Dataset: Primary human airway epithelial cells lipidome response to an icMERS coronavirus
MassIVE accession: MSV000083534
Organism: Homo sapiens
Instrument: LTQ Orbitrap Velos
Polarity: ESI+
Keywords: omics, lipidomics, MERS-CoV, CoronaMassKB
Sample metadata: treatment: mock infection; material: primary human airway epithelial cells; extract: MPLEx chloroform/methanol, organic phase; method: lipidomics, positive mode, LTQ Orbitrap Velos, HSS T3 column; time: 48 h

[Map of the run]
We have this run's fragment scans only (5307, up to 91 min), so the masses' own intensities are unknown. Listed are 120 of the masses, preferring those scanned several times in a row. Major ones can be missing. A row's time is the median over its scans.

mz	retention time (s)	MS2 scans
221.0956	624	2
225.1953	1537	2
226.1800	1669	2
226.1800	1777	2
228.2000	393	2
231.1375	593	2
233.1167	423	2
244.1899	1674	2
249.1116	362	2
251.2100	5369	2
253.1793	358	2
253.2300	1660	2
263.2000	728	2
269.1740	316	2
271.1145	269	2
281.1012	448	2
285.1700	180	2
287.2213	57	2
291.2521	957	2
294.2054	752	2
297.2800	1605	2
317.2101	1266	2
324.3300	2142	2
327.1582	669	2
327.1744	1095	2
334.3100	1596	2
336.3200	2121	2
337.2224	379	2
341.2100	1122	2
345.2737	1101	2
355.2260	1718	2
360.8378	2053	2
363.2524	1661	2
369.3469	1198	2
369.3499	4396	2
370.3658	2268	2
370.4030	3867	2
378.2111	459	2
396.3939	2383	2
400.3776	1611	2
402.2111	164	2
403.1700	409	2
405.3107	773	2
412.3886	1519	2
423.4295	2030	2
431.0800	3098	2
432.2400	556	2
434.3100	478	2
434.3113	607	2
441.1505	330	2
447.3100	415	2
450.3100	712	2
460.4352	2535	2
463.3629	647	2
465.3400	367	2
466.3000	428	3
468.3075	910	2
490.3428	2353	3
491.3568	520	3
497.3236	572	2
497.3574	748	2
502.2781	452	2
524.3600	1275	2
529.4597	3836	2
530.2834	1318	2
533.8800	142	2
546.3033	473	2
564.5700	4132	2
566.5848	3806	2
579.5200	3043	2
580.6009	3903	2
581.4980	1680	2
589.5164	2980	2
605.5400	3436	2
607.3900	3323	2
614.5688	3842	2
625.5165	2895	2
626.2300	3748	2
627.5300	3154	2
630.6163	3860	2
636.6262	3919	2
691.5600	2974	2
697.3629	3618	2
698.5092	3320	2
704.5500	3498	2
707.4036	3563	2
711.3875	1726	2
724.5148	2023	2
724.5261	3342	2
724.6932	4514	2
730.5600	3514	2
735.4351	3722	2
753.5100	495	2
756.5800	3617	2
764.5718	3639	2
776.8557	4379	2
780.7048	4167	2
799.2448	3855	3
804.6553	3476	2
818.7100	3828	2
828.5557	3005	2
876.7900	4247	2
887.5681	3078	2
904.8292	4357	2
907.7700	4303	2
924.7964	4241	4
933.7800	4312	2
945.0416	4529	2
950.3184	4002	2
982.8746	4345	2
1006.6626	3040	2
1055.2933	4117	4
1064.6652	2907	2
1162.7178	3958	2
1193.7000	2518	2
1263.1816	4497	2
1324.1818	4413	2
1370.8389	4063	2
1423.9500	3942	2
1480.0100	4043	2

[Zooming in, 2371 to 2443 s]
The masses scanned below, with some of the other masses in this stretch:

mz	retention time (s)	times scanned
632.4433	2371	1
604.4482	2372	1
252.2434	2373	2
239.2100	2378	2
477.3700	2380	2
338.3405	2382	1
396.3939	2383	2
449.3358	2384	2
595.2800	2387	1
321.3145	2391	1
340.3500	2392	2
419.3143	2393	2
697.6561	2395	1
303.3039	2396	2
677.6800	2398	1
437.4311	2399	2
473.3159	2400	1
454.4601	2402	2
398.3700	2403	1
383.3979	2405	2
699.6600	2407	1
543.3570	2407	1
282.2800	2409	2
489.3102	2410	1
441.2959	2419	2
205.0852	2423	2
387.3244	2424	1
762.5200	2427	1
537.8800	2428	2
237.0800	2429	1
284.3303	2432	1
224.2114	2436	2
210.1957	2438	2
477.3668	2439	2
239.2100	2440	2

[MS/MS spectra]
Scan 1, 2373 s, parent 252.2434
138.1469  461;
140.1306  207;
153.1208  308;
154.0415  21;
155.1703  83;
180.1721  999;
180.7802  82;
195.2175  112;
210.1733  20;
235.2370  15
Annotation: The ion is C15H30N3+. A better scan would help confirm this. Some main peaks are unassigned, so the spectrum may be mixed.

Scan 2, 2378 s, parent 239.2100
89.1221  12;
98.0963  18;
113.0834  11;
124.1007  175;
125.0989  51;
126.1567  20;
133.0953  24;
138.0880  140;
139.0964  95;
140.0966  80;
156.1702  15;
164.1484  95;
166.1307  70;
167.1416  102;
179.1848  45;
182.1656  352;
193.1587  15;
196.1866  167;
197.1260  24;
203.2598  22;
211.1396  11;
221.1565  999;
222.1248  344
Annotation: The ion is C14H27N2O+. A better scan would help confirm this. Some main peaks are unassigned, so the spectrum may be mixed.

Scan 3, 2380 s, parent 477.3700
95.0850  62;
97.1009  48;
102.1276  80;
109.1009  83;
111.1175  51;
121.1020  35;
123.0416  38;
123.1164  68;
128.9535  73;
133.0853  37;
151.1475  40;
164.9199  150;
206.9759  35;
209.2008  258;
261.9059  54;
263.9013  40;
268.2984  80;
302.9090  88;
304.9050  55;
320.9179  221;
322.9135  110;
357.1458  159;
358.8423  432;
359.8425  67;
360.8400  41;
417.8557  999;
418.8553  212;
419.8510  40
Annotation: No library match. Formula: undetermined. By mass alone: 123.1164 C9H15+, 111.1175 C8H15+, 109.1009 C8H13+, 102.1276 C6H16N+, 95.0850 C7H11+.

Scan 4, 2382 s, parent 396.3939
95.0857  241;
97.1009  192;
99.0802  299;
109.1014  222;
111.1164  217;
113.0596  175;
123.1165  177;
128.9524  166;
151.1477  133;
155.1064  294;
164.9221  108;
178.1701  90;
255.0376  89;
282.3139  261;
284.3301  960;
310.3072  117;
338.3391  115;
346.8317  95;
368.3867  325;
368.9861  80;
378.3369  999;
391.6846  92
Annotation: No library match. Formula: undetermined. By mass alone: 155.1064 C9H15O2+, 111.1164 C8H15+, 109.1014 C8H13+, 97.1009 C7H13+, 95.0857 C7H11+.

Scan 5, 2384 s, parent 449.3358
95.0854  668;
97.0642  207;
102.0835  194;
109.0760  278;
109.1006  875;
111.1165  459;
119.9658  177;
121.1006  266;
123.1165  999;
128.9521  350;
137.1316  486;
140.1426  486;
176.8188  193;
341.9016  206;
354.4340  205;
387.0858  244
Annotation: Assigned product ions: 140.1426 C9H18N+, 137.1316 C10H17+, 123.1165 C9H15+, 111.1165 C8H15+, 109.1006 C8H13+, 95.0854 C7H11+. Best ion formula, uncertain: C26H45N2O4+. Estimated probability 0.74.

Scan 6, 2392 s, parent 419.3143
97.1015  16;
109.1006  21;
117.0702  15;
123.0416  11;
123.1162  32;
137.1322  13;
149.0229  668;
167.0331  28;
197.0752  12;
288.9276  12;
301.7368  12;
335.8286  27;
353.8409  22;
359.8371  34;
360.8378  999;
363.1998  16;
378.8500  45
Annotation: Ion C26H43O4+, likely [M+H]+ of C26H42O4; structure open. Some main peaks are unassigned, so the spectrum may be mixed.

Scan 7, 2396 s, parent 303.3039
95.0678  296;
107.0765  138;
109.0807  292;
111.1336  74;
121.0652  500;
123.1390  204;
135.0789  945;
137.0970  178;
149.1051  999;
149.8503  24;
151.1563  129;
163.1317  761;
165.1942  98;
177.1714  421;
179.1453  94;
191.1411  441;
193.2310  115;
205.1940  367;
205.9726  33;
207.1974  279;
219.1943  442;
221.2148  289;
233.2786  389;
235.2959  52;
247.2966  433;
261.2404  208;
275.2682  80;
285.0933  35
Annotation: The ion is C22H39+. A better scan would help confirm this. Some main peaks are unassigned, so the spectrum may be mixed.

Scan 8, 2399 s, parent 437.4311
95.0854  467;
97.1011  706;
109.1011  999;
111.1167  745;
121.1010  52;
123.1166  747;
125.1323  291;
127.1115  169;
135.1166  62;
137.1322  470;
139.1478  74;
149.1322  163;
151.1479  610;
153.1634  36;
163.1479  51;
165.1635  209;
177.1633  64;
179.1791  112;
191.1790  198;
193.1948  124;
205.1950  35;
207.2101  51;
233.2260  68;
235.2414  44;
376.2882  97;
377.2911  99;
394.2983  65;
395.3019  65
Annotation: Fragment formulas: 151.1479 C11H19+, 137.1322 C10H17+, 123.1166 C9H15+, 111.1167 C8H15+, 109.1011 C8H13+, 97.1011 C7H13+. Ion C29H57O2+, likely [M+H]+ of C29H56O2; structure open. Estimated probability 0.86.

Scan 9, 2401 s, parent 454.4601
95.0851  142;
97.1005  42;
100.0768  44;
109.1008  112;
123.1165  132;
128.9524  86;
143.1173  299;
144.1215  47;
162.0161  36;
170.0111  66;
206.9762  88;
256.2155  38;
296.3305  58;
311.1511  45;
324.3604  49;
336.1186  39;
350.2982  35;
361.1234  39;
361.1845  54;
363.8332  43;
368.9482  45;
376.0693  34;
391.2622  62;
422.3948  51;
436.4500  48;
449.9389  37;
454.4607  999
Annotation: Assigned ions: 123.1165 C9H15+, 95.0851 C7H11+. Best ion formula, uncertain: C29H60NO2+.

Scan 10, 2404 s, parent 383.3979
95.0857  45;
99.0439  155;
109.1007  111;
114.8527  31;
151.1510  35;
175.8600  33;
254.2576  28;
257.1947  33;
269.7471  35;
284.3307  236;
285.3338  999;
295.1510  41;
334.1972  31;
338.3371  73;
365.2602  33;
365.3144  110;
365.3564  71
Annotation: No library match. Formula: undetermined. By mass alone: 109.1007 C8H13+, 99.0439 C5H7O2+.

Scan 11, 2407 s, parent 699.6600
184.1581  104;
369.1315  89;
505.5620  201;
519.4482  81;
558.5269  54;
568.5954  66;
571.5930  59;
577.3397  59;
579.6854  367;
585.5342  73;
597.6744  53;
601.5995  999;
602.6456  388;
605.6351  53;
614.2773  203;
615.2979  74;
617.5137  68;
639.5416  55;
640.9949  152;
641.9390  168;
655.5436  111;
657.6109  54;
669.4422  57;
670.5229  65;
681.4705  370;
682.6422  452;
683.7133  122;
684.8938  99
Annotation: Likely inorganic or metal-containing ion. Estimated probability 0.65.

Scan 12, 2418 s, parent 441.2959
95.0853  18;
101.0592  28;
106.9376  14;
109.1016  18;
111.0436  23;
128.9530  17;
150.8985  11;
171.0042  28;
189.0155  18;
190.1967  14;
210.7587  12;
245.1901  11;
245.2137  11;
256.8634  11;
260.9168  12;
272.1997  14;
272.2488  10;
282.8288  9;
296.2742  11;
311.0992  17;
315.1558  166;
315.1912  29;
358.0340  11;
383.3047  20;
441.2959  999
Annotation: Fragments: 315.1912 C18H28NaO3+, 315.1558 C17H24NaO4+, 189.0155 C8H6NaO4+, 111.0436 C6H7O2+, 109.1016 C8H13+, 101.0592 C5H9O2+. Ion C26H42NaO4+, likely [M+Na]+ of C26H42O4; structure open. Estimated probability 0.70. Class: Benzene and substituted derivatives.

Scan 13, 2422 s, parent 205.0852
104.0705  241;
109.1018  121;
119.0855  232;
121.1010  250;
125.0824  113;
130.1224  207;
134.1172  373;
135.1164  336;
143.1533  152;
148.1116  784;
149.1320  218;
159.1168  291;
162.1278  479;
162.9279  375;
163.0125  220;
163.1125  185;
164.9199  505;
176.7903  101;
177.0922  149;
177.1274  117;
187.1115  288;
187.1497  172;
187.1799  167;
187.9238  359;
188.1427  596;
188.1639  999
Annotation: Best ion formula, uncertain: C12H13O3+. The call may need more than this one scan.

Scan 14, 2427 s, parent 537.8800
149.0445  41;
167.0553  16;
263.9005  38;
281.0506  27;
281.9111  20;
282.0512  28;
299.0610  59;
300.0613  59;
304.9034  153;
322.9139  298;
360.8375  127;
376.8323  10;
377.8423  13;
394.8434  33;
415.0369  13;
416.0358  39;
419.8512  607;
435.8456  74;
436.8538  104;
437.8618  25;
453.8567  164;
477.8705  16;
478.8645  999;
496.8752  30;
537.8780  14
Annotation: Likely inorganic or metal-containing ion. Estimated probability 0.80.

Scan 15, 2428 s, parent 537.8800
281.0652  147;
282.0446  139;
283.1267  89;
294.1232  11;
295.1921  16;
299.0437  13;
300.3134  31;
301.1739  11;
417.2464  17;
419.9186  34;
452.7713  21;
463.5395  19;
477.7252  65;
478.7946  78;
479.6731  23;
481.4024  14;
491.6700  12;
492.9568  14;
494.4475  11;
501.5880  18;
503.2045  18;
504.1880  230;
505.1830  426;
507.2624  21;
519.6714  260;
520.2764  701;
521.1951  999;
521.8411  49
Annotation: Likely inorganic or metal-containing ion. A better scan would help confirm this. Estimated probability 0.78.

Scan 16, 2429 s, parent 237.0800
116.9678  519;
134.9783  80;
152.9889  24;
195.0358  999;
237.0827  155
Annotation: Likely inorganic or metal-containing ion. Estimated probability 0.93.

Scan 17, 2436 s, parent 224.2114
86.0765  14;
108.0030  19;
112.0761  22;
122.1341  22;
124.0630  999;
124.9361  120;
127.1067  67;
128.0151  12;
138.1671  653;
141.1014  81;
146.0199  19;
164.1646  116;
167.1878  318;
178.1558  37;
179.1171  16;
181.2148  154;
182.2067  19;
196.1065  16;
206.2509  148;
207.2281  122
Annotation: The ion is C13H26N3+. A better scan would help confirm this. Some main peaks are unassigned, so the spectrum may be mixed.

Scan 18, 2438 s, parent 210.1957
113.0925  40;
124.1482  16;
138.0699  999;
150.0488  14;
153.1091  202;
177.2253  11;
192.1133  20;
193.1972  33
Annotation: The ion is C12H24N3+. A better scan would help confirm this. Some main peaks are unassigned, so the spectrum may be mixed.

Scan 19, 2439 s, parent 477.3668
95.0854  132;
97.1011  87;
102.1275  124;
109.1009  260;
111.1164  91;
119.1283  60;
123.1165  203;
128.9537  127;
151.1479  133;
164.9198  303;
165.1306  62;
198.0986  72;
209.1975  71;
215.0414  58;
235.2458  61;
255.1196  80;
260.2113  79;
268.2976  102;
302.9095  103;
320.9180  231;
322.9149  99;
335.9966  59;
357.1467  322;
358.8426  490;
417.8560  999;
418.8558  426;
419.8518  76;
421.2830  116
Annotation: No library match. Formula: undetermined. By mass alone: 151.1479 C11H19+, 123.1165 C9H15+, 109.1009 C8H13+, 102.1275 C6H16N+, 95.0854 C7H11+.

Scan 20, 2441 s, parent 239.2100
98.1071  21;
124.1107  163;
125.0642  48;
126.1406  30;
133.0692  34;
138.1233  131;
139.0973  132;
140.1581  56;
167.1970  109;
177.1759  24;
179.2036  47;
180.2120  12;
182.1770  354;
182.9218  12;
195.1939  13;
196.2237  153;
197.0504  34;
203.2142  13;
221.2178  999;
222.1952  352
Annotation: The ion is C14H27N2O+. A better scan would help confirm this. Some main peaks are unassigned, so the spectrum may be mixed.

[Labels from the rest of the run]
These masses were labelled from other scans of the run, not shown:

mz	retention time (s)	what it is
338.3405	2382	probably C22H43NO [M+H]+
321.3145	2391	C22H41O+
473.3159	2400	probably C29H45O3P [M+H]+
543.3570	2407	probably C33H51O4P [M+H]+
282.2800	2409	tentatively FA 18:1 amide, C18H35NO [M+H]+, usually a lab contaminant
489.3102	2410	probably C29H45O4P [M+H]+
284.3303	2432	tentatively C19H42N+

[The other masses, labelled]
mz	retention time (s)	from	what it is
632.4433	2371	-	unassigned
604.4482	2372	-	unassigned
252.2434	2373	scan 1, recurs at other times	probably C15H30N3+ (the spectrum may be mixed) (perhaps background, or a peak's tail)
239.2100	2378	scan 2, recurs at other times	probably C14H27N2O+ (the spectrum may be mixed) (perhaps background, or a peak's tail)
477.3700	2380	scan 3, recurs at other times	unassigned (perhaps background, or a peak's tail)
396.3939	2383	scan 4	unassigned
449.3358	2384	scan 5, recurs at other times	tentatively C26H45N2O4+ (perhaps background, or a peak's tail)
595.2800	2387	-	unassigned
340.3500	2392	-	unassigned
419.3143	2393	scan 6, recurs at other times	probably C26H42O4 [M+H]+ (the spectrum may be mixed) (perhaps background, or a peak's tail)
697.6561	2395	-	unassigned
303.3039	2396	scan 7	probably C22H39+ (the spectrum may be mixed)
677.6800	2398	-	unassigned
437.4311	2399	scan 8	probably C29H56O2 [M+H]+
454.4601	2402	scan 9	tentatively C29H60NO2+
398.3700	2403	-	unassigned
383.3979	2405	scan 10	unassigned
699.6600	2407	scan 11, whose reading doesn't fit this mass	unassigned
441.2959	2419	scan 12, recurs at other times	probably C26H42O4 [M+Na]+ (perhaps background, or a peak's tail)
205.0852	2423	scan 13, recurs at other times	tentatively C12H13O3+ (perhaps background, or a peak's tail)
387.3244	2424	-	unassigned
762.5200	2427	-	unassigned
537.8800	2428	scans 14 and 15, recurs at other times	probably an inorganic or metal-containing ion (perhaps background, or a peak's tail)
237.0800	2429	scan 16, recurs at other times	probably an inorganic or metal-containing ion (perhaps background, or a peak's tail)
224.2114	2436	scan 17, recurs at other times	probably C13H26N3+ (the spectrum may be mixed) (perhaps background, or a peak's tail)
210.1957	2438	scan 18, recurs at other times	probably C12H24N3+ (the spectrum may be mixed) (perhaps background, or a peak's tail)
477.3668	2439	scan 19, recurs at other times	unassigned (perhaps background, or a peak's tail)
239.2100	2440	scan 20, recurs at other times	probably C14H27N2O+ (the spectrum may be mixed) (perhaps background, or a peak's tail)